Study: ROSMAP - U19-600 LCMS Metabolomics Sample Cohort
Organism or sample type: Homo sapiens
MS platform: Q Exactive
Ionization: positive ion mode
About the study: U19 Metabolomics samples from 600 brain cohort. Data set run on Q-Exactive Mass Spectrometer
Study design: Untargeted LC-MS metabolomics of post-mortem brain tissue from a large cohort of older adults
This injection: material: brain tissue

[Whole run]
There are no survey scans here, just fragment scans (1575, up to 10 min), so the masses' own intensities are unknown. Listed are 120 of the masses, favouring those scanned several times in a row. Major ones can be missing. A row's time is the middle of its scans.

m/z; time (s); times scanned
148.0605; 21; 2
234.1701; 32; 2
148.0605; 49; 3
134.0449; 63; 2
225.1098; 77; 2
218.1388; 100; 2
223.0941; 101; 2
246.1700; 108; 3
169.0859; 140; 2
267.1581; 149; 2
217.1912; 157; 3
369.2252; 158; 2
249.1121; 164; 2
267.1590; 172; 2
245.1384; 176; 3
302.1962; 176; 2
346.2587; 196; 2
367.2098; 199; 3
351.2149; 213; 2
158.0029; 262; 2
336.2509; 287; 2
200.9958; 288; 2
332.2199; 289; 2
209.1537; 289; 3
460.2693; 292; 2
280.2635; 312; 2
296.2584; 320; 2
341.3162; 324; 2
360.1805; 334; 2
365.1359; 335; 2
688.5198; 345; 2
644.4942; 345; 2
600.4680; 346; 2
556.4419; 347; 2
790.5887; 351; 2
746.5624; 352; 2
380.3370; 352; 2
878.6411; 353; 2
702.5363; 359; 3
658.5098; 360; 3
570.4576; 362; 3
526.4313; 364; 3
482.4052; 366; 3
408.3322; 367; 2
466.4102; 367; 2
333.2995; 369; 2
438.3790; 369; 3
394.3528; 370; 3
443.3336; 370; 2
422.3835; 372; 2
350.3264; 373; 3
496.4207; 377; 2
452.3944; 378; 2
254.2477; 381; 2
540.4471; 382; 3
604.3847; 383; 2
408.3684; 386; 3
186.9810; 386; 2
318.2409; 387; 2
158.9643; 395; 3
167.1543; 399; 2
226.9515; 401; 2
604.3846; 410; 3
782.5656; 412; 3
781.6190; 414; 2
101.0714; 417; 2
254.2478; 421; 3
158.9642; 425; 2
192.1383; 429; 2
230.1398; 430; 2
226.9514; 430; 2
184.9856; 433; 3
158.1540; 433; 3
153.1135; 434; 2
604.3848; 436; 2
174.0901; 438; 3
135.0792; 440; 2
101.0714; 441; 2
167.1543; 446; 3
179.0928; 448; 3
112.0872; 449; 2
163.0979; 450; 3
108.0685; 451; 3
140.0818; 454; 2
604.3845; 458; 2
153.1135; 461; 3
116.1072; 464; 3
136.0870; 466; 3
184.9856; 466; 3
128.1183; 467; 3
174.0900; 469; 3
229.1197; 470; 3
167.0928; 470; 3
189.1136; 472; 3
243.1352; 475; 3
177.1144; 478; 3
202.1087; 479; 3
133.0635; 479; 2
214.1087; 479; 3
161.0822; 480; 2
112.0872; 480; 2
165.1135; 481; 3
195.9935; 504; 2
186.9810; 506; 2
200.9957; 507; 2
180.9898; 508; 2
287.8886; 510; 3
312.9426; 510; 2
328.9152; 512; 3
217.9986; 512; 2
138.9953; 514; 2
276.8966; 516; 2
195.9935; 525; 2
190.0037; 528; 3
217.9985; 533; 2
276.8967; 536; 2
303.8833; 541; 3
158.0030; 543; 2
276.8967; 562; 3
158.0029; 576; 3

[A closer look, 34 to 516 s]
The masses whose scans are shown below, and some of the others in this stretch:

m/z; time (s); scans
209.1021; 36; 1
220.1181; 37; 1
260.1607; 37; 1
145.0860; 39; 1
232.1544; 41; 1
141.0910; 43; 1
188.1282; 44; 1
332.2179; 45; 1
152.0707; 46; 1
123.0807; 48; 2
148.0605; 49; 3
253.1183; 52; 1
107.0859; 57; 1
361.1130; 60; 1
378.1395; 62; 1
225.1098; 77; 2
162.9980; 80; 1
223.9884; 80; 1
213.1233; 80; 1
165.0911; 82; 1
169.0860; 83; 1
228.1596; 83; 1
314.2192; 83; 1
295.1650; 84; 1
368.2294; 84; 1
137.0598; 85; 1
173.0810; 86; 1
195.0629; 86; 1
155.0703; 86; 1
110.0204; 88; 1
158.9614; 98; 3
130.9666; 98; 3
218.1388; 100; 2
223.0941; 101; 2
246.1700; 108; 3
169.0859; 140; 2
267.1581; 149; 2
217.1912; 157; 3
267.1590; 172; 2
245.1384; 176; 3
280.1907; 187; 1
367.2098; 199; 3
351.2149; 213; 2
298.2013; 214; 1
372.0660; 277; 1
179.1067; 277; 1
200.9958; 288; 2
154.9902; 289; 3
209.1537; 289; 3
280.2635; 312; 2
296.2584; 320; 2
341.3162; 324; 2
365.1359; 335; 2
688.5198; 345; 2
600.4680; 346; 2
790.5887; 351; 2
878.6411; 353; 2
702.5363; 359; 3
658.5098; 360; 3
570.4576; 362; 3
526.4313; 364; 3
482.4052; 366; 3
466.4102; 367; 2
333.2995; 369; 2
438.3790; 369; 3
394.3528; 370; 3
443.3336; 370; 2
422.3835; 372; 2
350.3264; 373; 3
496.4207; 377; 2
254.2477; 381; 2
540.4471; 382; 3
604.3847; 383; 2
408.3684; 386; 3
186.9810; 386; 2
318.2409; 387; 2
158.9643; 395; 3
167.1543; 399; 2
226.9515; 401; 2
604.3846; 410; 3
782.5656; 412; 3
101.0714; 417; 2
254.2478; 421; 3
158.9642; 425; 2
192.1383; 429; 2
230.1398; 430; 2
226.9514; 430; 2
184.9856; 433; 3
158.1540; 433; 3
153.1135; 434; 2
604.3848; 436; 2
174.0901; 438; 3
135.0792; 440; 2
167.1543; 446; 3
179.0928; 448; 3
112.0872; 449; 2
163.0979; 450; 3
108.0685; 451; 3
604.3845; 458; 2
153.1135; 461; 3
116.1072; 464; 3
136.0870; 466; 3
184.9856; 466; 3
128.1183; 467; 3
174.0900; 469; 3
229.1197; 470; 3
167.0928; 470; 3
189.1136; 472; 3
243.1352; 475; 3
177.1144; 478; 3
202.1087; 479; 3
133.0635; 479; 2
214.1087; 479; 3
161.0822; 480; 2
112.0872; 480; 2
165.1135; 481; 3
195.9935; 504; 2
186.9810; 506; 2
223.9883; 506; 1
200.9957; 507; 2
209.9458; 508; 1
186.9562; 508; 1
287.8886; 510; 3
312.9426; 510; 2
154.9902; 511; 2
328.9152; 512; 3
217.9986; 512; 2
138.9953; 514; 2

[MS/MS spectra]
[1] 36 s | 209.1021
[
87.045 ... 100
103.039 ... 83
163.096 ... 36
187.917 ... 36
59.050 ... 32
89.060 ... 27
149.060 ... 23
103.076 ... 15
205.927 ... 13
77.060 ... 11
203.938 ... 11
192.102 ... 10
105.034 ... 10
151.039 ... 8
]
Assigned ions: 163.096 C7H15O4+, 103.039 C4H7O3+, 87.045 C4H7O2+. Ion formula C8H17O6+; adduct and structure open.

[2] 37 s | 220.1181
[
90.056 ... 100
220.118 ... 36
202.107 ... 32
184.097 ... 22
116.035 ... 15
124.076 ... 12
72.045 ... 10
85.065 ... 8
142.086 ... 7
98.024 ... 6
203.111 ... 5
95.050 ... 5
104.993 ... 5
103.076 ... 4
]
Putatively pantothenic acid (C9H17NO5, [M+H]+): CC(C)(CO)C(O)C(=O)NCCC(=O)O

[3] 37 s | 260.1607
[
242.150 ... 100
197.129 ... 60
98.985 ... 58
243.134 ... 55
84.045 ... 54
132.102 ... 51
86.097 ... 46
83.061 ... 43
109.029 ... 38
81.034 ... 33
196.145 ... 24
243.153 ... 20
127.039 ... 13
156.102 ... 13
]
Likely formula C11H21N3O4 ([M+H]+, ion C11H22N3O4+).
Possible structures for C11H21N3O4 [M+H]+ (probability):
  Gln-Ile, CCC(C)C(NC(=O)C(N)CCC(N)=O)C(=O)O 0.10
  Gln-Leu, CC(C)CC(NC(=O)C(N)CCC(N)=O)C(=O)O 0.06
  not listed 0.84

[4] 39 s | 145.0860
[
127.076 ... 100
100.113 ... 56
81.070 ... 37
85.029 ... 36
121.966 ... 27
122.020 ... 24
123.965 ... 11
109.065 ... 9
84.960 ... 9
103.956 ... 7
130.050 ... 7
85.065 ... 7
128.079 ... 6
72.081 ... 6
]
Likely formula C7H12O3 ([M+H]+, ion C7H13O3+).

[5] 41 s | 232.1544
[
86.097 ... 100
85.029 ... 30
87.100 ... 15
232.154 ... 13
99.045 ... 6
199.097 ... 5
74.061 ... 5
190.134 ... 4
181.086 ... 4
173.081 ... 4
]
Fragment formulas: 99.045 C5H7O2+, 86.097 C5H12N+, 85.029 C4H5O2+, 74.061 C3H8NO+. Ion formula C11H22NO4+; adduct and structure open.

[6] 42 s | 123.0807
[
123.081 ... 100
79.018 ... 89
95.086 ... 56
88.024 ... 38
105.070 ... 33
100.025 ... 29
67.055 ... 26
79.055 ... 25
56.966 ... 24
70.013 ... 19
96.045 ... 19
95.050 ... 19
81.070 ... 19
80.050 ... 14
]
Likely formula C8H10O ([M+H]+, ion C8H11O+).

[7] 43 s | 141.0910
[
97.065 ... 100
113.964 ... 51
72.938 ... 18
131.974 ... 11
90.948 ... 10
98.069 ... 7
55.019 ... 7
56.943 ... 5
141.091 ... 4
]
Ion formula C8H13O2+; adduct and structure open.
Possible structures for C8H12O2 [M+H]+ (probability):
  ethenyl hex-2-enoate, C=COC(=O)C=CCCC 0.23
  6-ethenoxyhex-1-en-3-one, C=COCCCC(=O)C=C 0.07
  CCCC=CC(=O)CC=O (in silico) 0.05
  5-oxooct-6-enal, CC=CC(=O)CCCC=O 0.04
  ethenyl 4-methylpent-2-enoate, C=COC(=O)C=CC(C)C 0.04
  not listed 0.57

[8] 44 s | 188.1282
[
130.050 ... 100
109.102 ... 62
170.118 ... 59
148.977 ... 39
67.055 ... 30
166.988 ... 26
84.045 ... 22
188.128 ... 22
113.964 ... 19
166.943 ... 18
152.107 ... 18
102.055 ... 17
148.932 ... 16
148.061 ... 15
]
Ion formula C9H18NO3+; adduct and structure open.
Possible structures for C9H17NO3 [M+H]+ (probability):
  8-amino-7-oxononanoic acid, CC(N)C(=O)CCCCCC(=O)O 0.21
  not listed 0.79

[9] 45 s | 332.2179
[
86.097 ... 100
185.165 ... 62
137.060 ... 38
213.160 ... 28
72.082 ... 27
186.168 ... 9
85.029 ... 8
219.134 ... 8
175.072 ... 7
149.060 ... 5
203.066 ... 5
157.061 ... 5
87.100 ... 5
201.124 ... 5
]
Likely formula C15H29N3O5 ([M+H]+, ion C15H30N3O5+).
Possible structures for C15H29N3O5 [M+H]+ (probability):
  Leu-Val-Thr, CC(C)CC(N)C(=O)NC(C(=O)NC(C(=O)O)C(C)O)C(C)C 0.08
  Ile-Val-Thr, CCC(C)C(N)C(=O)NC(C(=O)NC(C(=O)O)C(C)O)C(C)C 0.03
  not listed 0.89

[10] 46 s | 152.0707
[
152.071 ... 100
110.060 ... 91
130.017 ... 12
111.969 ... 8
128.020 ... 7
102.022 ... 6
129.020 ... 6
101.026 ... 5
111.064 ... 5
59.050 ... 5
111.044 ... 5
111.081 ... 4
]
Fragment formulas: 111.044 C6H7O2+, 110.060 C6H8NO+, 59.050 C3H7O+. [M+H]+ of C8H9NO2: Acetaminophen, CC(=O)Nc1ccc(O)cc1.
Possible structures for C8H9NO2 [M+H]+ (probability):
  Acetaminophen, CC(=O)Nc1ccc(O)cc1 0.91
  not listed 0.09

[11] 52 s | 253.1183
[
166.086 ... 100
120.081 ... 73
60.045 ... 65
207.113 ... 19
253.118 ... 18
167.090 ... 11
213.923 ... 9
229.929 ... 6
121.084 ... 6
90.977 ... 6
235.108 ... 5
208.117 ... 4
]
Ser-phe, NC(CO)C(=O)NC(Cc1ccccc1)C(=O)O or a close isomer (C12H16N2O4, [M+H]+).

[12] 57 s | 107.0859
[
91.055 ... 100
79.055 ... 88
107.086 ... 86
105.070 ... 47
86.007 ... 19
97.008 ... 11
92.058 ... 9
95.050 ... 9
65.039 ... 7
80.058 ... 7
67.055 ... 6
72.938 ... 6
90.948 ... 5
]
Assigned ions: 91.055 C7H7+, 79.055 C6H7+, 67.055 C5H7+, 65.039 C5H5+. Ion formula C8H11+; adduct and structure open.
Possible structures for C8H12O [M+H-H2O]+ (probability):
  2,5-dimethylcyclohexa-2,4-dien-1-ol, CC1=CC=C(C)C(O)C1 0.07
  1,5-dimethylcyclohexa-2,4-dien-1-ol, CC1=CC=CC(C)(O)C1 0.06
  1,4-dimethylcyclohexa-2,4-dien-1-ol, CC1=CCC(C)(O)C=C1 0.05
  not listed 0.82

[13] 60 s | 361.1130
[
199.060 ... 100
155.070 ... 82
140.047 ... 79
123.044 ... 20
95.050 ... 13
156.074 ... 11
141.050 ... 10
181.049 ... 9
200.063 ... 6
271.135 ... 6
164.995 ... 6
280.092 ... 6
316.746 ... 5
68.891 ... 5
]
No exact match. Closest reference: 1-O-(3,4,5-Trimethoxybenzoyl)-b-D-glucopyranoside, COc1cc(C(=O)OC2OC(CO)C(O)C(O)C2O)cc(OC)c1OC ([M+H]+ 375.1286), shifted by -14.0157 (-CH2). That gives C15H20O10 ([M+H]+). Treat the relationship as a lead only.

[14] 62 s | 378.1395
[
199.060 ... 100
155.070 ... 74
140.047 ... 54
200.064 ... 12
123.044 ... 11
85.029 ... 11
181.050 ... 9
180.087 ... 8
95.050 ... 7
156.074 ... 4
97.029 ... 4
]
Appears at about the same time as scan 13, and together they fit one molecule, C15H20O10, as [M+H]+ there and [M+NH4]+ here. Fragment formulas: 199.060 C9H11O5+, 155.070 C8H11O3+. Glucosyringic acid, COc1cc(C(=O)O)cc(OC)c1OC1OC(CO)C(O)C(O)C1O or a close isomer (C15H20O10, [M+NH4]+).
Possible structures for C15H20O10 [M+NH4]+ (probability):
  Glucosyringic acid, COc1cc(C(=O)O)cc(OC)c1OC1OC(CO)C(O)C(O)C1O 0.40
  Benzoic acid + 1O, 2MeO, O-Hex, COc1cc(C(=O)OC2OC(CO)C(O)C(O)C2O)cc(OC)c1O 0.12
  not listed 0.48

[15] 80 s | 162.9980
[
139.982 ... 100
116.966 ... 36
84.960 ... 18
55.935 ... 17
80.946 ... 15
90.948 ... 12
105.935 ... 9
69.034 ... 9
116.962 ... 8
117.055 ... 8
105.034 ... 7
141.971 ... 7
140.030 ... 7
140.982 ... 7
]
Reads as inorganic or metal-containing ion.

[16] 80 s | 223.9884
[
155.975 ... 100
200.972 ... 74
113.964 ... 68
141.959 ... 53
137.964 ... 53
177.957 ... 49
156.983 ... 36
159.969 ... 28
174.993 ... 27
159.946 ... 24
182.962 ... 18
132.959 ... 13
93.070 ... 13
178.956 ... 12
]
Reads as inorganic or metal-containing ion.

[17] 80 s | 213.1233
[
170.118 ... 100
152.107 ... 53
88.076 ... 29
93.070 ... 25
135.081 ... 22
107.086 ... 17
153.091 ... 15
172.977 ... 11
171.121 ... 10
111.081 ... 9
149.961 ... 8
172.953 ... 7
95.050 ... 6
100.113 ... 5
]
Losses from the precursor: HNCO to 170.118. Fragment formulas: 170.118 C9H16NO2+, 152.107 C9H14NO+, 135.081 C9H11O+, 107.086 C8H11+, 93.070 C7H9+, 88.076 C4H10NO+. Likely formula C10H16N2O3 ([M+H]+, ion C10H17N2O3+).

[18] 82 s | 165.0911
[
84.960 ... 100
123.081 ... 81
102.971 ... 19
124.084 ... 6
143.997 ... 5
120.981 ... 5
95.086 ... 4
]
Losses from the precursor: C2H2O to 123.081. Ion formula C10H13O2+; adduct and structure open. Much of the strong signal is not assigned to this ion.

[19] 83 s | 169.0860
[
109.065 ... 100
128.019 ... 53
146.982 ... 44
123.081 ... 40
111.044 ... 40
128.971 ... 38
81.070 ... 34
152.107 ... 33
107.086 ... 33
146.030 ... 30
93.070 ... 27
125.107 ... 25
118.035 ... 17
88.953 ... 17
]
Losses from the precursor: CH2O2 to 123.081, C2H4O2 to 109.065. Peaks explained: 123.081 C8H11O+, 111.044 C6H7O2+, 109.065 C7H9O+, 81.070 C6H9+. Likely formula C9H12O3 ([M+H]+, ion C9H13O3+).

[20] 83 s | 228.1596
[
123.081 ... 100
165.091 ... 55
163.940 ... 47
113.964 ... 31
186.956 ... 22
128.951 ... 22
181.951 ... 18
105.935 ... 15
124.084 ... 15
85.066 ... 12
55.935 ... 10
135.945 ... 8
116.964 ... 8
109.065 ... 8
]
Likely formula C12H18O3 ([M+NH4]+, ion C12H22NO3+).

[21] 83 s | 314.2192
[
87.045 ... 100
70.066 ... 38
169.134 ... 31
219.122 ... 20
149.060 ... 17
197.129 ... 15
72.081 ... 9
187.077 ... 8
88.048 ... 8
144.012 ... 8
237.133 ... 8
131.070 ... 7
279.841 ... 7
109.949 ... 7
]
Ion formula probably C14H28N5O3+. The call may need more than this one scan.

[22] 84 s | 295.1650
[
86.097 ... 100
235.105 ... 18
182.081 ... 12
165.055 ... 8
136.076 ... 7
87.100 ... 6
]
[M+H]+ of C15H22N2O4; probably H-Tyr-Leu-OH, CC(C)CC(NC(=O)C(N)Cc1ccc(O)cc1)C(=O)O or a near isomer. This scan alone may not settle the call.
Possible structures for C15H22N2O4 [M+H]+ (probability):
  H-Tyr-Leu-OH, CC(C)CC(NC(=O)C(N)Cc1ccc(O)cc1)C(=O)O 0.33
  H-Tyr-Ile-OH, CCC(C)C(NC(=O)C(N)Cc1ccc(O)cc1)C(=O)O 0.08
  not listed 0.59

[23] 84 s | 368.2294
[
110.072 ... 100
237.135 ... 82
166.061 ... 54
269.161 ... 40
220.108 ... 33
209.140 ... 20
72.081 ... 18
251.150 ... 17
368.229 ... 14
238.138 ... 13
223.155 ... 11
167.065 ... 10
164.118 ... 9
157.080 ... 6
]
[M+H]+ of C17H29N5O4; a weak lead is CC(C)CC(NC(=O)C(Cc1cnc[nH]1)NC(=O)C(N)C(C)C)C(=O)O or something close to it. Class: Polypeptides.
Possible structures for C17H29N5O4 [M+H]+ (probability):
  CCC(C)C(NC(=O)C(Cc1cnc[nH]1)NC(=O)C(N)C(C)C)C(=O)O 0.12
  CC(C)CC(NC(=O)C(Cc1cnc[nH]1)NC(=O)C(N)C(C)C)C(=O)O 0.12
  not listed 0.76

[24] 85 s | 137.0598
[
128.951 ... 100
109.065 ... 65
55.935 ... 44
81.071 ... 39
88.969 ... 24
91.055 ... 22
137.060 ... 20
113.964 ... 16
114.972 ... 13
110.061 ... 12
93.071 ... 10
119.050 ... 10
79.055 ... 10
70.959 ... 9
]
Losses from the precursor: CO to 109.065, CO2 to 93.071, CH2O2 to 91.055. Assigned product ions: 119.050 C8H7O+, 109.065 C7H9O+, 93.071 C7H9+, 91.055 C7H7+, 81.071 C6H9+, 79.055 C6H7+. Ion formula C8H9O2+; adduct and structure open. Much of the strong signal is not assigned to this ion.

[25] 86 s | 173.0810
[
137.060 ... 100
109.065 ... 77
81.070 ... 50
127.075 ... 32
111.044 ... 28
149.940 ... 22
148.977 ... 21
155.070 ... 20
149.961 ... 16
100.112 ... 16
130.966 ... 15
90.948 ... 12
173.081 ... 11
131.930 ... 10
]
Losses from the precursor: H2O to 155.070, 2 H2O to 137.060, CH2O2 to 127.075, CH2O2 + H2O to 109.065. Assigned ions: 137.060 C8H9O2+, 127.075 C7H11O2+, 109.065 C7H9O+, 81.070 C6H9+. Likely formula C8H12O4 ([M+H]+, ion C8H13O4+).

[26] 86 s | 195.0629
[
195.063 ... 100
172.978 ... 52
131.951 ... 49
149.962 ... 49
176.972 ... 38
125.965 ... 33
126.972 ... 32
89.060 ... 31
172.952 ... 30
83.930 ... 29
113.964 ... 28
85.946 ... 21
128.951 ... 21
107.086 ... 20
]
Elutes with scan 25, and the two masses fit one molecule, C8H12O4, as [M+H]+ there and [M+Na]+ here. That would make the ion C8H12NaO4+.

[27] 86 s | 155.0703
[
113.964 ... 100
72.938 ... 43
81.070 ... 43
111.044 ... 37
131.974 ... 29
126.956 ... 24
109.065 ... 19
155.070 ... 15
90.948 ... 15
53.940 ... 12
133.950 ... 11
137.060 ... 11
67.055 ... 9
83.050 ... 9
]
Comes out with scan 25, and together they fit one molecule, C8H12O4, as [M+H]+ there and [M+H-H2O]+ here. The ion is then C8H11O3+.

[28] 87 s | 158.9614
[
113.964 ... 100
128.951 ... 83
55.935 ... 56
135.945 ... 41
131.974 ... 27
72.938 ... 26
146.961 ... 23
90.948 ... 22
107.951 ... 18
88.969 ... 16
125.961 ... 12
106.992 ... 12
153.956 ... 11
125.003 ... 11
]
Reads as salt cluster ion.

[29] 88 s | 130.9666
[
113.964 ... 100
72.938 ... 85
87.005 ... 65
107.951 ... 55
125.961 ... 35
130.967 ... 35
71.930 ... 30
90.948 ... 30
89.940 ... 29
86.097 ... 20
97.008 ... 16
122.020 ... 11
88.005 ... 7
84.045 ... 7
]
Reads as iron adduct ion (FeC2H5NO2+).

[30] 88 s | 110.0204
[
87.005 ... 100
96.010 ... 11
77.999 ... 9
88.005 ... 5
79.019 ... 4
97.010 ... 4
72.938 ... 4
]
Reads as inorganic or metal-containing ion. This scan alone may not settle the call.

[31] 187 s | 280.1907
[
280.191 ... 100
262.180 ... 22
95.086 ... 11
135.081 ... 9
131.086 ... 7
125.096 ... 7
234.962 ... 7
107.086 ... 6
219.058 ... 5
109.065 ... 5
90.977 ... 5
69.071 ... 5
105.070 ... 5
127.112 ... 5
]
Ion formula C16H26NO3+; adduct and structure open.

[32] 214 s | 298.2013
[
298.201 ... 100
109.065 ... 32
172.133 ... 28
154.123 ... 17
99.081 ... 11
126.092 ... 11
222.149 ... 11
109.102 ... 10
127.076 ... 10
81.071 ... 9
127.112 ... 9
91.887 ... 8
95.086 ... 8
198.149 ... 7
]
Ion formula C16H28NO4+; adduct and structure open.

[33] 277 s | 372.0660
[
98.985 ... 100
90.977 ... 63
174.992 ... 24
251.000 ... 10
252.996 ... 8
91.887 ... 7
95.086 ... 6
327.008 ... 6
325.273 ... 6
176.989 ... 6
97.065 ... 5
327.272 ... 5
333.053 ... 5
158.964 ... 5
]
Reads as inorganic or metal-containing ion. This scan alone may not settle the call.

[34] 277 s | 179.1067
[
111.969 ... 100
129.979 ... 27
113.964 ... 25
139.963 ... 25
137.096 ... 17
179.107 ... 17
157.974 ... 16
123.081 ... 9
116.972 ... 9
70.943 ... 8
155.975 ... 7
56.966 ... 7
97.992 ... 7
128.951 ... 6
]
Losses from the precursor: C2H2O to 137.096. Ion formula probably C11H15O2+. This scan alone may not settle the call. Much of the strong signal is not assigned to this ion.

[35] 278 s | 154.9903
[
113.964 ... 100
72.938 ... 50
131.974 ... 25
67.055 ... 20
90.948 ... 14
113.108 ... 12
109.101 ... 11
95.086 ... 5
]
Reads as iron adduct ion (FeC4H7N2O+).

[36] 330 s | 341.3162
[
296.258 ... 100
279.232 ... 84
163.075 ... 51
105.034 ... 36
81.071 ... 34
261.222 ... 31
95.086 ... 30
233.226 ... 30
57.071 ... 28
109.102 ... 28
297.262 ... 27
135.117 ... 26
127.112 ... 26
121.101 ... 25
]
Losses from the precursor: C2H7N to 296.258. Ion formula probably C20H41N2O2+. This scan alone may not settle the call.
Possible structures for C20H40N2O2 [M+H]+ (probability):
  CC(C)CCC(CC(=O)NCCCN(C)C)C1CCOC(C)(C)C1 0.20
  not listed 0.80

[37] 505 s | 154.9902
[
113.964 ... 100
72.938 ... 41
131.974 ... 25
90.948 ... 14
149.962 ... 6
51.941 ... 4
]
Reads as inorganic or metal-containing ion.

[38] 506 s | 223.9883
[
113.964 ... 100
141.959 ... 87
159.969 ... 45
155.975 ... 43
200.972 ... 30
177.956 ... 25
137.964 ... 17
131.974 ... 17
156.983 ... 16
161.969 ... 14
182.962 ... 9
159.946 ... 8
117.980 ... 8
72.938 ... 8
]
Reads as inorganic or metal-containing ion.

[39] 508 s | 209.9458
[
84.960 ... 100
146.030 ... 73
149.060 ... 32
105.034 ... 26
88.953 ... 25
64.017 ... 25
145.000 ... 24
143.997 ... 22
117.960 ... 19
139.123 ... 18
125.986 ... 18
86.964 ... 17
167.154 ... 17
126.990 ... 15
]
Reads as inorganic or metal-containing ion. This scan alone may not settle the call.

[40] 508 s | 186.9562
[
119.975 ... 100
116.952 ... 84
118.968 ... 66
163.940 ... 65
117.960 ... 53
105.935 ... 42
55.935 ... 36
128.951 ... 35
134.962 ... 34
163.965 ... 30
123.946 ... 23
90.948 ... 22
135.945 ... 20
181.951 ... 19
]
Reads as inorganic or metal-containing ion.

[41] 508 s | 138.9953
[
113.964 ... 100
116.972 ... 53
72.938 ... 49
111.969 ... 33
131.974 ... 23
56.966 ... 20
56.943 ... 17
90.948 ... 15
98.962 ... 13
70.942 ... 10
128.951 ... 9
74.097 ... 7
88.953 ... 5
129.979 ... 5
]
Reads as inorganic or metal-containing ion.

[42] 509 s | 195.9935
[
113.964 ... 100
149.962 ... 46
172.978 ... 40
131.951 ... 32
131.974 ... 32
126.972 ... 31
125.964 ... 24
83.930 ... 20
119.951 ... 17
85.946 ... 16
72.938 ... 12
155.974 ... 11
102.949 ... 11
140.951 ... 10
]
Reads as inorganic or metal-containing ion.

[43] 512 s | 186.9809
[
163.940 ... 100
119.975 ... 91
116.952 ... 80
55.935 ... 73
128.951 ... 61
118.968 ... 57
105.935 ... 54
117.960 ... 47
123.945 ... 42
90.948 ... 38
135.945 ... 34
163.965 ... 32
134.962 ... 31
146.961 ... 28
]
Reads as inorganic or metal-containing ion.

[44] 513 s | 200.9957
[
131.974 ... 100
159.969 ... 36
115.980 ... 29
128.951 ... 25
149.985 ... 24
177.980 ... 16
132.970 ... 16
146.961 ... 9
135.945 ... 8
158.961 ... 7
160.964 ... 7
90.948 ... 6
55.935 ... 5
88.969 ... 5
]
Reads as inorganic or metal-containing ion.

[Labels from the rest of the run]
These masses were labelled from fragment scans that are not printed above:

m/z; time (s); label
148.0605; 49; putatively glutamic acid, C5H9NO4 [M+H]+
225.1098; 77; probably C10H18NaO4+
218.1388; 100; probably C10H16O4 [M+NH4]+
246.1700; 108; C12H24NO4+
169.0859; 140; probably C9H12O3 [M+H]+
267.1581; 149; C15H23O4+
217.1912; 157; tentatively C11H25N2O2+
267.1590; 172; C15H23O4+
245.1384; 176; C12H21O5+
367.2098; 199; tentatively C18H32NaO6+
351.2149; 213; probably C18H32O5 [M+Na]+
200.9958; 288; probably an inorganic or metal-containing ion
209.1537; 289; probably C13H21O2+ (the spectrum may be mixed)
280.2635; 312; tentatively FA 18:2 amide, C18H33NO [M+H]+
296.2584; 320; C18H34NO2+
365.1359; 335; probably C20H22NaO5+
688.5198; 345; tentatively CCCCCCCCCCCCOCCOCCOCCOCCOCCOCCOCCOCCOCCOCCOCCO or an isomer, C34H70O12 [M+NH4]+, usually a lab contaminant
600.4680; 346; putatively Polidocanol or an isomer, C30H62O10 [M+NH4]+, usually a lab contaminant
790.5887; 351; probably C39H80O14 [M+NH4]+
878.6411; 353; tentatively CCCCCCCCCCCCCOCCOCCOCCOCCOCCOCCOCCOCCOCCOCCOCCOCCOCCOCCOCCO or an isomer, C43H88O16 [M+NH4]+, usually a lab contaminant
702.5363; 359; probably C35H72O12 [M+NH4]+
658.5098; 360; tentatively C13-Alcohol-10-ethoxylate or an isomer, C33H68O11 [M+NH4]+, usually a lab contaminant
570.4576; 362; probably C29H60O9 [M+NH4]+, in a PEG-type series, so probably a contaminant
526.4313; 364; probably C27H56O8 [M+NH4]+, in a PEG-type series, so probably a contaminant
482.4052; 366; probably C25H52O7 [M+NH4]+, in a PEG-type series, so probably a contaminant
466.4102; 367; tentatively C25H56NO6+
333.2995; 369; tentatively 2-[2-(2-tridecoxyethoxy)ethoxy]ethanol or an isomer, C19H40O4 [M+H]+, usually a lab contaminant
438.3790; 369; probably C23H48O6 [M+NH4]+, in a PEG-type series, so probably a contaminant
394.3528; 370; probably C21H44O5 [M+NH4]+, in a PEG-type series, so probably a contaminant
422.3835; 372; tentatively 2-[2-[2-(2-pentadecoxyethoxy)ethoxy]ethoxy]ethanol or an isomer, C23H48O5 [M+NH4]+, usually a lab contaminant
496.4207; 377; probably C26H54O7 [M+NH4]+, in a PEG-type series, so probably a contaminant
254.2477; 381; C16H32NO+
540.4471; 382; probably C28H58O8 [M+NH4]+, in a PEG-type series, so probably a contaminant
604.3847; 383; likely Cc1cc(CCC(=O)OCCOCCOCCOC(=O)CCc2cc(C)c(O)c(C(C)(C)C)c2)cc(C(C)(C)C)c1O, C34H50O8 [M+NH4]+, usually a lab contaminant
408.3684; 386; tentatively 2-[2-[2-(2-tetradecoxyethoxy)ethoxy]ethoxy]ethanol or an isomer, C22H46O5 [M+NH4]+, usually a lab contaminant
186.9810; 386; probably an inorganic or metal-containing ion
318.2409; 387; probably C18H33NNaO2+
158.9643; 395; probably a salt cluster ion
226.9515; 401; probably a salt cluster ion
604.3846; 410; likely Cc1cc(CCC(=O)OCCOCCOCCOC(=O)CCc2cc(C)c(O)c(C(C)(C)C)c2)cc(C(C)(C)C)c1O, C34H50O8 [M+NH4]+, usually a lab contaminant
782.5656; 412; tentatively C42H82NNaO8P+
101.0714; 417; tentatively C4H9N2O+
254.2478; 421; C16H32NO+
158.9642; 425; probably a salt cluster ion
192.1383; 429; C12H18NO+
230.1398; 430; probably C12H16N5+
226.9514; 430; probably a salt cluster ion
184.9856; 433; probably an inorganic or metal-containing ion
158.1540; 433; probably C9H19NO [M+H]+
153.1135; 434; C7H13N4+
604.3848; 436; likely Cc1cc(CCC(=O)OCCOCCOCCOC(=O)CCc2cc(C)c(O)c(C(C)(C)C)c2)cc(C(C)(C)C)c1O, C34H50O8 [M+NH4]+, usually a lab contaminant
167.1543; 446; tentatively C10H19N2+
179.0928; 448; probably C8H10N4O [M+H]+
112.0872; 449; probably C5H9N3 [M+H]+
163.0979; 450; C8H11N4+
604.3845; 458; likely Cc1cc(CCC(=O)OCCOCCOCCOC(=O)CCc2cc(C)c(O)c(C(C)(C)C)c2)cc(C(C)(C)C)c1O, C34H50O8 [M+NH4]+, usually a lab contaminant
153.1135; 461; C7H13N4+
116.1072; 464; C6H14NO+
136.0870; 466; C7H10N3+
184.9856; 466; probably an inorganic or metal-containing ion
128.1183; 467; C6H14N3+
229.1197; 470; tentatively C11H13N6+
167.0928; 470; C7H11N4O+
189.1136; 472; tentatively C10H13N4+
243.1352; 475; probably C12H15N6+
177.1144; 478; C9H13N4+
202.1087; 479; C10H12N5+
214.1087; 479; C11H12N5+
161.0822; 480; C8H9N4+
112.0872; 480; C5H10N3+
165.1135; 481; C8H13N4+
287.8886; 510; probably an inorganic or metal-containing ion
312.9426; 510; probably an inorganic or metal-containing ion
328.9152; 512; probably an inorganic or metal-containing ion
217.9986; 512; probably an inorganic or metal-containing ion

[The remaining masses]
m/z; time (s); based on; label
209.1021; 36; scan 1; C8H17O6+
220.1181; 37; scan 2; putatively pantothenic acid, C9H17NO5 [M+H]+
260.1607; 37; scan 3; probably C11H21N3O4 [M+H]+
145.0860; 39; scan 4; probably C7H12O3 [M+H]+
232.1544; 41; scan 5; C11H22NO4+
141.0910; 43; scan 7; C8H13O2+
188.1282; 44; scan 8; C9H18NO3+
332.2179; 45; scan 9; probably C15H29N3O5 [M+H]+
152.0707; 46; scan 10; Acetaminophen, C8H9NO2 [M+H]+
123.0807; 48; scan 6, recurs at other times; probably C8H10O [M+H]+ (perhaps background, or a peak's tail)
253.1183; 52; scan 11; Ser-phe or an isomer, C12H16N2O4 [M+H]+
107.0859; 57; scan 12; C8H11+
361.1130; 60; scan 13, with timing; probably [M+H]+ of the molecule that gives 378.1395 (Glucosyringic acid or an isomer)
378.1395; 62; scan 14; Glucosyringic acid or an isomer, C15H20O10 [M+NH4]+
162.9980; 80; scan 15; probably an inorganic or metal-containing ion
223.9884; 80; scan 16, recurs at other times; probably an inorganic or metal-containing ion (perhaps background, or a peak's tail)
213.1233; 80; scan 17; probably C10H16N2O3 [M+H]+
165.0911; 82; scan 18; probably C10H13O2+ (the spectrum may be mixed)
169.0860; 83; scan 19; probably C9H12O3 [M+H]+
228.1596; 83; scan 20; probably C12H18O3 [M+NH4]+
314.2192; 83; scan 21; tentatively C14H28N5O3+
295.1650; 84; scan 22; likely H-Tyr-Leu-OH or an isomer, C15H22N2O4 [M+H]+
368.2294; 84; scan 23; tentatively CC(C)CC(NC(=O)C(Cc1cnc[nH]1)NC(=O)C(N)C(C)C)C(=O)O or an isomer, C17H29N5O4 [M+H]+
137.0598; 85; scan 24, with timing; probably [M+H-2H2O]+ of the molecule that gives 173.0810 (C8H12O4)
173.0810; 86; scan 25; probably C8H12O4 [M+H]+
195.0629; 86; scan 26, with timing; probably [M+Na]+ of the molecule that gives 173.0810 (C8H12O4)
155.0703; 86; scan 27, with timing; probably [M+H-H2O]+ of the molecule that gives 173.0810 (C8H12O4)
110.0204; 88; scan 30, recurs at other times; probably an inorganic or metal-containing ion (perhaps background, or a peak's tail)
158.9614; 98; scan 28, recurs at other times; probably a salt cluster ion (perhaps background, or a peak's tail)
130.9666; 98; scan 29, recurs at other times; probably an iron adduct ion (perhaps background, or a peak's tail)
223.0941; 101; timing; probably [M+Na]+ of the molecule that gives 218.1388 (C10H16O4)
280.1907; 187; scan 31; C16H26NO3+
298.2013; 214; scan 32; C16H28NO4+
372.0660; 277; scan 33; probably an inorganic or metal-containing ion
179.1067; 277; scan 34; tentatively C11H15O2+ (the spectrum may be mixed)
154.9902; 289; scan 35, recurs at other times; probably an iron adduct ion (perhaps background, or a peak's tail)
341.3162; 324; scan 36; tentatively C20H41N2O2+
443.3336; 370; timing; probably [M+Na]+ of the molecule that gives 438.3790 (C23H48O6), in a PEG-type series, so probably a contaminant
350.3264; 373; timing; probably [M+NH4]+ of the molecule that gives 333.2995 (tentatively 2-[2-(2-tridecoxyethoxy)ethoxy]ethanol or an isomer), usually a lab contaminant
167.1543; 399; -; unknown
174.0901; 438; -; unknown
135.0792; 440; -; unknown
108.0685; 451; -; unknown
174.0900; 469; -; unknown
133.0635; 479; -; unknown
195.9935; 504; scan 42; probably an inorganic or metal-containing ion
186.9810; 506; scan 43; probably an inorganic or metal-containing ion
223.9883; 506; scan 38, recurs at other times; probably an inorganic or metal-containing ion (perhaps background, or a peak's tail)
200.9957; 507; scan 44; probably an inorganic or metal-containing ion
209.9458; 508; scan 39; probably an inorganic or metal-containing ion
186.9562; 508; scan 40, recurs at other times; probably an inorganic or metal-containing ion (perhaps background, or a peak's tail)
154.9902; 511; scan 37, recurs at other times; probably an inorganic or metal-containing ion (perhaps background, or a peak's tail)
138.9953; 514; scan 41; probably an inorganic or metal-containing ion

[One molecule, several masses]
- At 62 s, 2 masses probably come from one molecule, Glucosyringic acid or an isomer (C15H20O10): 378.1395 [M+NH4]+ and 361.1130 [M+H]+.
- At 86 s, 4 masses probably come from one molecule, C8H12O4: 173.0810 [M+H]+, 195.0629 [M+Na]+, 155.0703 [M+H-H2O]+ and 137.0598 [M+H-2H2O]+.
- At 100 s, 2 masses probably come from one molecule, C10H16O4: 218.1388 [M+NH4]+ and 223.0941 [M+Na]+.
- At 369 s, 2 masses probably come from one molecule, tentatively 2-[2-(2-tridecoxyethoxy)ethoxy]ethanol or an isomer (C19H40O4), usually a lab contaminant: 333.2995 [M+H]+ and 350.3264 [M+NH4]+.
- At 369 s, 2 masses probably come from one molecule, C23H48O6, in a PEG-type series, so probably a contaminant: 438.3790 [M+NH4]+ and 443.3336 [M+Na]+.